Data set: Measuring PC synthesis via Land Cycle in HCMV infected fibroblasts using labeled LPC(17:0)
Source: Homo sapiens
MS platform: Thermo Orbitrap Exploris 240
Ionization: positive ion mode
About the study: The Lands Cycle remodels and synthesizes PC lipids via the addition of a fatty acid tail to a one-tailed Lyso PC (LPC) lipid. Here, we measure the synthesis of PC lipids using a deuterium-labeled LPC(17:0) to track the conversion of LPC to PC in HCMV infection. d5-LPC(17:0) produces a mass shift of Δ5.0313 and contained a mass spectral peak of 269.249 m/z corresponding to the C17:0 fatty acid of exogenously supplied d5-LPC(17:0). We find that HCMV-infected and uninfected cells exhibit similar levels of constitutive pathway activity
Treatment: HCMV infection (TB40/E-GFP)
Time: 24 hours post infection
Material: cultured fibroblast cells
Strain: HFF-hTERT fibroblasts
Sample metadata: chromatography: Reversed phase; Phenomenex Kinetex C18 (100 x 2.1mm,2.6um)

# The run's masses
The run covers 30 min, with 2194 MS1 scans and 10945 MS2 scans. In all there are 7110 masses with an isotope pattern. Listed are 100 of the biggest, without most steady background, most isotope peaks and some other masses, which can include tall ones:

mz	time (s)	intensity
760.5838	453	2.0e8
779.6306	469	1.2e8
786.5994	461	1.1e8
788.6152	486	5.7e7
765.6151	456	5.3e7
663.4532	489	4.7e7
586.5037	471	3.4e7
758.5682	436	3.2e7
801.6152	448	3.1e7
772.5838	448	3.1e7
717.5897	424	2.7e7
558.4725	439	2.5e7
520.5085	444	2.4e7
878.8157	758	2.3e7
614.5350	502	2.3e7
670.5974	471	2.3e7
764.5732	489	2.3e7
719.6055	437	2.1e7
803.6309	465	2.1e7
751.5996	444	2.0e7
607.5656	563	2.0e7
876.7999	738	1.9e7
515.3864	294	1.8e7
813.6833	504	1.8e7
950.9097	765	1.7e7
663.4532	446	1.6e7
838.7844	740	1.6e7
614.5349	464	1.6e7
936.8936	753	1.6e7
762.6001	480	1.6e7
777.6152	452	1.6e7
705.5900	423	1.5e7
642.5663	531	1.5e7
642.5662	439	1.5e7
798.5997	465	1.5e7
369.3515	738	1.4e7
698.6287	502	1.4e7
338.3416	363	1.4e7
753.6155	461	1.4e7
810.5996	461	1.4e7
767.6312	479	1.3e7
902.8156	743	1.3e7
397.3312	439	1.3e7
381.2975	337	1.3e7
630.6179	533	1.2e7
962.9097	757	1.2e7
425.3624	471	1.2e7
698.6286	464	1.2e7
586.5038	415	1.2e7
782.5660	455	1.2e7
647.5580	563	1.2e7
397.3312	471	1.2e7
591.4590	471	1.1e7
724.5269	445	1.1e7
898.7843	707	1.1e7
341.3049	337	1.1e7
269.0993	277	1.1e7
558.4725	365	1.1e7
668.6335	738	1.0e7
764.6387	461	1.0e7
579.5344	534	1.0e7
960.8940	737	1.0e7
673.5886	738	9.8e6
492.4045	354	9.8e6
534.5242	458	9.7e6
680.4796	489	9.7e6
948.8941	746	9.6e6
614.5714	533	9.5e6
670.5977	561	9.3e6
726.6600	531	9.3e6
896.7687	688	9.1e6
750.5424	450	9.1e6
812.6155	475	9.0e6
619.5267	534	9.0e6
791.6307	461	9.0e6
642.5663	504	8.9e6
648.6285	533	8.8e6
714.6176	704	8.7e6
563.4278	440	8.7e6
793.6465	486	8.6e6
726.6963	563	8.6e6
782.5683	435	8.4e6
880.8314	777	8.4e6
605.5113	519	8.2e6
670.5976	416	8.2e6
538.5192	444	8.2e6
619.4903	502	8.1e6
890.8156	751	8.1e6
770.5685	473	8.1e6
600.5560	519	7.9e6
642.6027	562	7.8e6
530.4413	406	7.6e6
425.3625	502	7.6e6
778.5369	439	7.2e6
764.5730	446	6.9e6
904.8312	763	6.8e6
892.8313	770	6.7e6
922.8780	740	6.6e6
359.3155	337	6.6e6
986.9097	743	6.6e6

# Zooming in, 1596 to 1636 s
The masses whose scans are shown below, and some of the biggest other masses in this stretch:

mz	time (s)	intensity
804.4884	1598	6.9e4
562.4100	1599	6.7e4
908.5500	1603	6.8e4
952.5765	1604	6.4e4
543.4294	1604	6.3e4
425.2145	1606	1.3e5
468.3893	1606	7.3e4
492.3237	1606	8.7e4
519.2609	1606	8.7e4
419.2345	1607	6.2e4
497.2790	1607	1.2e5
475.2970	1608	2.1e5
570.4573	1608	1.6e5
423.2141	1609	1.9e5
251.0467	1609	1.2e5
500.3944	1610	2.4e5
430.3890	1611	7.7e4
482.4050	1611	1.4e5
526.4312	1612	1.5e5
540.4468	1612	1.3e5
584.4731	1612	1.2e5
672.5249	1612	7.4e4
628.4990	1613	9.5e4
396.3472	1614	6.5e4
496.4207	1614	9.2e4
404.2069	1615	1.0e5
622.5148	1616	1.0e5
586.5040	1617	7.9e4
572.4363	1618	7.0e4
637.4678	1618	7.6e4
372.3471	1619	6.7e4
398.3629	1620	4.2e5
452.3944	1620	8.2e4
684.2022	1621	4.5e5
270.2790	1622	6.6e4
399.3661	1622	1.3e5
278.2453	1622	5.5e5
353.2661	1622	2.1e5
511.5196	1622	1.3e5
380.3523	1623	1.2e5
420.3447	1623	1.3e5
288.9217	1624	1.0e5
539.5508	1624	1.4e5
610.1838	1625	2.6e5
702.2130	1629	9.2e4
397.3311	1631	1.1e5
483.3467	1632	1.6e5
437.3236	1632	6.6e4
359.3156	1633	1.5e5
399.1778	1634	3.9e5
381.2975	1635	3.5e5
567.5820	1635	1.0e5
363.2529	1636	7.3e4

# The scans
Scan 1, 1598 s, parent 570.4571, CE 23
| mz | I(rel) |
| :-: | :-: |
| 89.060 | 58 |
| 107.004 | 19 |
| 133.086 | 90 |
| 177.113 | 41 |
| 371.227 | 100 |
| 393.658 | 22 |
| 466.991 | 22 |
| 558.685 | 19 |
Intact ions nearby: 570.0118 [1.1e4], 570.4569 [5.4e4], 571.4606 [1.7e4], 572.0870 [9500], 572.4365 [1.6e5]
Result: Likely formula C29H60O9 ([M+NH4]+, ion C29H64NO9+). Estimated probability 0.89.
Assigned peaks: 371.227 C16H35O9+; 177.113 C8H17O4+; 133.086 C6H13O3+; 89.060 C4H9O2+
Ranked candidates for C29H60O9 [M+NH4]+: 23% CCCCCCCCCCCC(C)OCCOCCOCCOCCOCCOCCOCCOCCO; 6% CCCCCCCCCCCCCOCCOCCOCCOCCOCCOCCOCCOCCO; 3% CCCCCCC(CCCCCC)OCCOCCOCCOCCOCCOCCOCCOCCO (in silico); 68% not listed

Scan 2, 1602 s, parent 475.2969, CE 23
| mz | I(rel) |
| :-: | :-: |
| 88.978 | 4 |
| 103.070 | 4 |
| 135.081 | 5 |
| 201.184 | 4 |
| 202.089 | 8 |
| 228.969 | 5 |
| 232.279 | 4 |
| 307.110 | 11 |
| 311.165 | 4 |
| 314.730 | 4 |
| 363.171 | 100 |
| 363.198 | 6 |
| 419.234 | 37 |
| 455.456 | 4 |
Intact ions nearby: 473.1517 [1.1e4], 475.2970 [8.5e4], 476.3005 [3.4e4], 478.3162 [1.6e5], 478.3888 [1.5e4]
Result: [M+H]+ of C28H43O4P; best candidate, uncertain: bis(2,4-ditert-butylphenyl) hydrogen phosphate, CC(C)(C)c1ccc(OP(=O)(O)Oc2ccc(C(C)(C)C)cc2C(C)(C)C)c(C(C)(C)C)c1. Estimated probability 0.54.
Assigned peaks: 419.234 C24H36O4P+; 363.171 C20H28O4P+; 307.110 C16H20O4P+; 135.081 C9H11O+
Ranked candidates for C28H43O4P [M+H]+: 54% bis(2,4-ditert-butylphenyl) hydrogen phosphate, CC(C)(C)c1ccc(OP(=O)(O)Oc2ccc(C(C)(C)C)cc2C(C)(C)C)c(C(C)(C)C)c1; 46% not listed

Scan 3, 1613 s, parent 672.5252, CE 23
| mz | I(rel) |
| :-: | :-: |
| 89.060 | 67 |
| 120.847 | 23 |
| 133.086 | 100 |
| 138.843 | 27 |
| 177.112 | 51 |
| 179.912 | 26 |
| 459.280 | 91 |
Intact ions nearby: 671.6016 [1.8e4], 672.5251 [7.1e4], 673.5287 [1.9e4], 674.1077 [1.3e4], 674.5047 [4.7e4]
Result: Likely formula C34H70O11 ([M+NH4]+, ion C34H74NO11+). Estimated probability 0.88. Likely class: Organooxygen compounds.
Assigned peaks: 459.280 C20H43O11+; 177.112 C8H17O4+; 133.086 C6H13O3+; 89.060 C4H9O2+
Ranked candidates for C34H70O11 [M+NH4]+: 28% CCCCCCCCCCCCCCOCCOCCOCCOCCOCCOCCOCCOCCOCCOCCO; 5% CCCCCCCCCCCCC(C)OCCOCCOCCOCCOCCOCCOCCOCCOCCOCCO (in silico); 67% not listed

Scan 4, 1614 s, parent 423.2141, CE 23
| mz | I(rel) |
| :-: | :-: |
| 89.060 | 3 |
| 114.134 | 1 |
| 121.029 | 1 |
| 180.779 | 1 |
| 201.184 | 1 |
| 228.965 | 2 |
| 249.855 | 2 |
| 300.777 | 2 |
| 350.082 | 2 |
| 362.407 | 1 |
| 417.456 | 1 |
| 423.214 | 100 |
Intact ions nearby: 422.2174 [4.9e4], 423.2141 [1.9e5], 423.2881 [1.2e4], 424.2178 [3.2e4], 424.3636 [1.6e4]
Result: Ion formula probably C24H32NaO5+. Another ion of the same compound would help confirm this.

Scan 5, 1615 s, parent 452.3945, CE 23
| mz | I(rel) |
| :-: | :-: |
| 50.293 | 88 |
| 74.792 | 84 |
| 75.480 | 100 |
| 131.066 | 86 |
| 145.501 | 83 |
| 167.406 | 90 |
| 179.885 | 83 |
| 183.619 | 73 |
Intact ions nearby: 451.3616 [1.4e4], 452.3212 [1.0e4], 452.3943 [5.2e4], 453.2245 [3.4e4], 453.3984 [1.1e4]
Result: Ion formula probably C24H54NO6+. A better scan would help confirm this. Some main peaks are unassigned, so the spectrum may be mixed.

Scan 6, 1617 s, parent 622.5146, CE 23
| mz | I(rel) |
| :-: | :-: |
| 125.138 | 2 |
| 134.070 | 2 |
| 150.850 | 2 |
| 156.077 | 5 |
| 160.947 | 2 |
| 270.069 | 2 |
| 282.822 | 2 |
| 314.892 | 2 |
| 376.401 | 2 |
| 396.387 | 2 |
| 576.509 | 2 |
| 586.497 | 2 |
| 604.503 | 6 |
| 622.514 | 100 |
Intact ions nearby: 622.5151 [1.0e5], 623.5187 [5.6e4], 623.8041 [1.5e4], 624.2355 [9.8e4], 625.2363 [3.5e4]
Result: Reads as inorganic or metal-containing ion. A better scan would help confirm this. Estimated probability 0.78.

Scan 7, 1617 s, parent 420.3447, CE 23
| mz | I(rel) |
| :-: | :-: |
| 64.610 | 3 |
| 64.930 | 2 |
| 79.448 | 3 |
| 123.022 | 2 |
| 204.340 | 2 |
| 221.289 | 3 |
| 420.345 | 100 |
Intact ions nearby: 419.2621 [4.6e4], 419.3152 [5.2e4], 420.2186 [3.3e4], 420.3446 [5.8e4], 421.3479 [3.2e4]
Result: Ion formula C24H47NNaO3+; adduct and structure open. Another ion of the same compound would help confirm this. The spectrum may be mixed.

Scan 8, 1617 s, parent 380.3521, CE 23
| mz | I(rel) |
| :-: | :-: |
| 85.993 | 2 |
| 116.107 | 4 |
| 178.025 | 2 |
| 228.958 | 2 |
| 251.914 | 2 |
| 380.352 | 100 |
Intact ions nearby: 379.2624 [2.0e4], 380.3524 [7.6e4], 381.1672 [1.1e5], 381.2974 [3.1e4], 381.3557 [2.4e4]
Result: Ion formula probably C24H46NO2+.

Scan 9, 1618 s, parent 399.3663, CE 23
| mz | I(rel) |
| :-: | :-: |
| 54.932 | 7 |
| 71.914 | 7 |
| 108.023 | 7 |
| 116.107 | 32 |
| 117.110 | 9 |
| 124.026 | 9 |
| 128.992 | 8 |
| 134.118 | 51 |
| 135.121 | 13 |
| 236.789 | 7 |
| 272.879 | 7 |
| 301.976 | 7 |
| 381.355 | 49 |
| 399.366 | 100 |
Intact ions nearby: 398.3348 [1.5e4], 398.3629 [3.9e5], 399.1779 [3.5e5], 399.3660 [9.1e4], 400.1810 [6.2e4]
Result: Ion formula C24H48NO3+; adduct and structure open. What was isolated is the M+1 isotope of that ion. The spectrum may be mixed.

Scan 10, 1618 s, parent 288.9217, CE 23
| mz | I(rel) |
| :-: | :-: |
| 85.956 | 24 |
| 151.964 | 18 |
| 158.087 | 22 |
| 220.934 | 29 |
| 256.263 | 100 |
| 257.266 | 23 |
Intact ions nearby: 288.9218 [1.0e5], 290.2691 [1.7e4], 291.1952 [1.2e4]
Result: Reads as inorganic or metal-containing ion. A better scan would help confirm this. Estimated probability 0.78.

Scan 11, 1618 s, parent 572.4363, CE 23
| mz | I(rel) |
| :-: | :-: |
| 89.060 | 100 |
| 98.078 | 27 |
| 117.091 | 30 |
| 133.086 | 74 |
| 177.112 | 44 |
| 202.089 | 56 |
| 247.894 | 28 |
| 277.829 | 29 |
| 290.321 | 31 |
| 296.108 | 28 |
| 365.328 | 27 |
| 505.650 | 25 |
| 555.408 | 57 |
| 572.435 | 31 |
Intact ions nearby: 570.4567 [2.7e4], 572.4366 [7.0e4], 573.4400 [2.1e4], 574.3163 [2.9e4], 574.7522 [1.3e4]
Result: Ion formula probably C28H62NO10+.

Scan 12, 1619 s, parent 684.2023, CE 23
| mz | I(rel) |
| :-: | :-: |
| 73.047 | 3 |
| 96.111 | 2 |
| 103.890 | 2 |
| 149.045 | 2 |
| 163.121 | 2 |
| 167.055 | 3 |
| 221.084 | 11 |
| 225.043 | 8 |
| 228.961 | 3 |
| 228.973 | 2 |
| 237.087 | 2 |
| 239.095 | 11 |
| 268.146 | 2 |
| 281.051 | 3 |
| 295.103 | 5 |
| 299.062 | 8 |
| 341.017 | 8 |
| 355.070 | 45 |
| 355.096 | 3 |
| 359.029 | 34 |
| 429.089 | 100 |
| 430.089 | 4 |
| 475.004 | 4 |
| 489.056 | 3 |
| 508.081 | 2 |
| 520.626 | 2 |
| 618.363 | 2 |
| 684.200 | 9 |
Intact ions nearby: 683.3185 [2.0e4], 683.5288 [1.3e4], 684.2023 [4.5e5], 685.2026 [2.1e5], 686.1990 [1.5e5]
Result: Reads as siloxane background ion. Estimated probability 0.95.

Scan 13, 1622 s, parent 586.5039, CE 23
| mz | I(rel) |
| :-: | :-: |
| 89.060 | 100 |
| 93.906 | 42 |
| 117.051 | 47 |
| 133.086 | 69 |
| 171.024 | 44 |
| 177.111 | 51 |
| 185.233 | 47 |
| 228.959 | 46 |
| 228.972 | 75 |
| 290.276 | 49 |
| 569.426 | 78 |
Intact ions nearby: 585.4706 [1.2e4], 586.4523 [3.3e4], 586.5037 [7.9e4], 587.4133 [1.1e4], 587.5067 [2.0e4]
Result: Ion formula probably C34H68NO6+. A better scan would help confirm this. Some main peaks are unassigned, so the spectrum may be mixed.

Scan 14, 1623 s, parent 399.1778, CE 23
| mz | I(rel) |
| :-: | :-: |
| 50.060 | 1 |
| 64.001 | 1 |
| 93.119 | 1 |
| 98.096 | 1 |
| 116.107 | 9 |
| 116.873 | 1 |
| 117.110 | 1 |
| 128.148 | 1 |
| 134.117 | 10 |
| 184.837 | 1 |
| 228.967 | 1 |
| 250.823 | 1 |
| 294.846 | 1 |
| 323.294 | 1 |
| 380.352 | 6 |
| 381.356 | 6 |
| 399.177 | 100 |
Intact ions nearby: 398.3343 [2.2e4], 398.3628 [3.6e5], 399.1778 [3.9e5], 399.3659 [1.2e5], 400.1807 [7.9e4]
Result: No annotation.

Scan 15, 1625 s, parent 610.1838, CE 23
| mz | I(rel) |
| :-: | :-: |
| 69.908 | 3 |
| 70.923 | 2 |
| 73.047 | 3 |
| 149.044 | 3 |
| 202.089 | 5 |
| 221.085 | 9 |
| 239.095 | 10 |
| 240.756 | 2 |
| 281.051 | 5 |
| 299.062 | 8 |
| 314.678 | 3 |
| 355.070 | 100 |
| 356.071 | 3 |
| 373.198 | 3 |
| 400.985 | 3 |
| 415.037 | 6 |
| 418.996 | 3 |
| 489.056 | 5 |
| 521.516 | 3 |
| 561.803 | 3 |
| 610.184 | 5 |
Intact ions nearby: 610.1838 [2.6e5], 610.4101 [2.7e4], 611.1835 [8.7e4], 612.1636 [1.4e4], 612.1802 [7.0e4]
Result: Reads as siloxane background ion. Estimated probability 0.95.

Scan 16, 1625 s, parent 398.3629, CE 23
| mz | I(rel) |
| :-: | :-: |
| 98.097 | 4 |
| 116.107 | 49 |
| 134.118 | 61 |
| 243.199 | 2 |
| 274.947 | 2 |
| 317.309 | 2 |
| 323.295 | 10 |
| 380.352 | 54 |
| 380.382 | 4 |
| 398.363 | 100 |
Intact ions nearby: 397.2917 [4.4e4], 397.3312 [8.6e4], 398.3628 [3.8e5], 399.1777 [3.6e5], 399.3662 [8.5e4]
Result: Tentatively the lipid FA 18:1 amide of diisopropanolamine (C24H47NO3, [M+H]+). Estimated probability 0.62.
Assigned peaks: 398.363 C24H48NO3+ (precursor); 380.352 C24H46NO2+; 323.295 C21H39O2+; 134.118 C6H16NO2+; 116.107 C6H14NO+; 98.097 C6H12N+

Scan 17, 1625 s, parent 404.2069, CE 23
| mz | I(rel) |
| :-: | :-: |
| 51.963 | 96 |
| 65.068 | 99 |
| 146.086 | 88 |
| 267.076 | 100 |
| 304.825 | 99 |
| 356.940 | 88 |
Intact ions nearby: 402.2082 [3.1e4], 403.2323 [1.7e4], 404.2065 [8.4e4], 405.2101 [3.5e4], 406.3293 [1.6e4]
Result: Ion formula probably C22H30NO6+. A better scan would help confirm this. Some main peaks are unassigned, so the spectrum may be mixed.

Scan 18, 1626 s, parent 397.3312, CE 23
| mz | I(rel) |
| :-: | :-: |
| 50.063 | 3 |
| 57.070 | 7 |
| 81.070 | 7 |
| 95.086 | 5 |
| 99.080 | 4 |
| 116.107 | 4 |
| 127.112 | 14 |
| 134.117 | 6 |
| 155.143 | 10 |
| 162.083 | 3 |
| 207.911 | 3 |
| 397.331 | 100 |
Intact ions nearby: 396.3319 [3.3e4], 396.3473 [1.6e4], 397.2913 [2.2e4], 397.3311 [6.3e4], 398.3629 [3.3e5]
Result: Ion formula probably C24H45O4+.
Assigned peaks: 397.331 C24H45O4+ (precursor); 155.143 C10H19O+; 127.112 C8H15O+; 99.080 C6H11O+; 95.086 C7H11+; 81.070 C6H9+; 57.070 C4H9+

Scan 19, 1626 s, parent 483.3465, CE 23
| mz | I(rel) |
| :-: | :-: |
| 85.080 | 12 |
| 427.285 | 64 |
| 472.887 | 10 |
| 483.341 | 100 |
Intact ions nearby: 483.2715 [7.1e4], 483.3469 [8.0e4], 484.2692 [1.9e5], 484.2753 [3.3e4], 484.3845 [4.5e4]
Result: Ion formula probably C31H47O4+. A better scan would help confirm this. Estimated probability 0.80.
Assigned peaks: 427.285 C27H39O4+

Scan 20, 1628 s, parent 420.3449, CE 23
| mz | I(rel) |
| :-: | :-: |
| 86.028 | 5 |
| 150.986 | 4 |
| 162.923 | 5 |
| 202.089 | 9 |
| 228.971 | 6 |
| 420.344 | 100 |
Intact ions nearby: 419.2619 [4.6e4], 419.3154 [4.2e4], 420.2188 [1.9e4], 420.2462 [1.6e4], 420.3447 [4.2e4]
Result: Ion formula C24H47NNaO3+; adduct and structure open. Another ion of the same compound would help confirm this. The spectrum may be mixed.

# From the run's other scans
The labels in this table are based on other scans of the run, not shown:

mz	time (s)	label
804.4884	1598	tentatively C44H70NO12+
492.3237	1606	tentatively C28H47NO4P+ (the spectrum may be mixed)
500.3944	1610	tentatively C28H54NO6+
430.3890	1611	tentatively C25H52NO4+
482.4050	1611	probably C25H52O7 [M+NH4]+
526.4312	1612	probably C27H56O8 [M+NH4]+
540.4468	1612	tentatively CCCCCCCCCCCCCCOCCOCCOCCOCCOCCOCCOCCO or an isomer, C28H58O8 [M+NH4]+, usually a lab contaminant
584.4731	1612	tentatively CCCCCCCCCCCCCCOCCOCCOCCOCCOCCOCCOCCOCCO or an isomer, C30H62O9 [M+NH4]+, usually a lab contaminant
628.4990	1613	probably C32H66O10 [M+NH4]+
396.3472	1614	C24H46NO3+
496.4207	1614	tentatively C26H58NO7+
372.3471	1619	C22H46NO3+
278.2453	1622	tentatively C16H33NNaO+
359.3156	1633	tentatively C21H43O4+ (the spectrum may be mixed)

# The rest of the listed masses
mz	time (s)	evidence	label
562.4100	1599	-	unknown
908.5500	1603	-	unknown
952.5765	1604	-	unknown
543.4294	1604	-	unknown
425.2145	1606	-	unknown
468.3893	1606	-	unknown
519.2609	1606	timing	probably [M+2Na-H]+ of the molecule that gives 475.2970 (C28H43O4P), usually a lab contaminant
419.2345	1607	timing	probably an in-source fragment of the molecule that gives 475.2970 (C28H43O4P), usually a lab contaminant
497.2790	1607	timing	probably [M+Na]+ of the molecule that gives 475.2970 (C28H43O4P), usually a lab contaminant
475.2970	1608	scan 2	tentatively bis(2,4-ditert-butylphenyl) hydrogen phosphate, C28H43O4P [M+H]+, usually a lab contaminant
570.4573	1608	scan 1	probably C29H60O9 [M+NH4]+
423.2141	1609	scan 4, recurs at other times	tentatively C24H32NaO5+ (perhaps background, or a peak's tail)
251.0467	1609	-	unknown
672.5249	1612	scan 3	probably C34H70O11 [M+NH4]+
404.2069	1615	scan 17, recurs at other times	tentatively C22H30NO6+ (the spectrum may be mixed) (perhaps background, or a peak's tail)
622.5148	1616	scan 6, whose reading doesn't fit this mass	unknown
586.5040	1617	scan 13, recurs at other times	tentatively C34H68NO6+ (the spectrum may be mixed) (perhaps background, or a peak's tail)
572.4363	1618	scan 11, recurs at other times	tentatively C28H62NO10+ (perhaps background, or a peak's tail)
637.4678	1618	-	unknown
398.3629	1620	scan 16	tentatively FA 18:1 amide of diisopropanolamine, C24H47NO3 [M+H]+, usually a lab contaminant
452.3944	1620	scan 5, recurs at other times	tentatively C24H54NO6+ (the spectrum may be mixed) (perhaps background, or a peak's tail)
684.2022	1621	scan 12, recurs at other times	probably a siloxane background ion (perhaps background, or a peak's tail)
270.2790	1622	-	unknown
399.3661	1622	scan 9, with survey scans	probably an isotope peak of 398.3629
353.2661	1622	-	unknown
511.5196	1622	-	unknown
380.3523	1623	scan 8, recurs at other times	tentatively C24H46NO2+ (perhaps background, or a peak's tail)
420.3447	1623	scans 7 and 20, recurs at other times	probably C24H47NNaO3+ (the spectrum may be mixed) (perhaps background, or a peak's tail)
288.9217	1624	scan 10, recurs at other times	probably an inorganic or metal-containing ion (perhaps background, or a peak's tail)
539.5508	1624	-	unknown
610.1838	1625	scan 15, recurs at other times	probably a siloxane background ion (perhaps background, or a peak's tail)
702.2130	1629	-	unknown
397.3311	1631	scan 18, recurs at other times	tentatively C24H45O4+ (perhaps background, or a peak's tail)
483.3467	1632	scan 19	tentatively C31H47O4+
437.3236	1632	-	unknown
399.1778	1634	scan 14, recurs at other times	unknown (perhaps background, or a peak's tail)
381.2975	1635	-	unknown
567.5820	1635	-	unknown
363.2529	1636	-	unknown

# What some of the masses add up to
- At 1608 s, 4 masses probably come from one molecule, tentatively bis(2,4-ditert-butylphenyl) hydrogen phosphate (C28H43O4P), usually a lab contaminant: 475.2970 [M+H]+, 497.2790 [M+Na]+, 519.2609 [M+2Na-H]+ and 419.2345 fragment.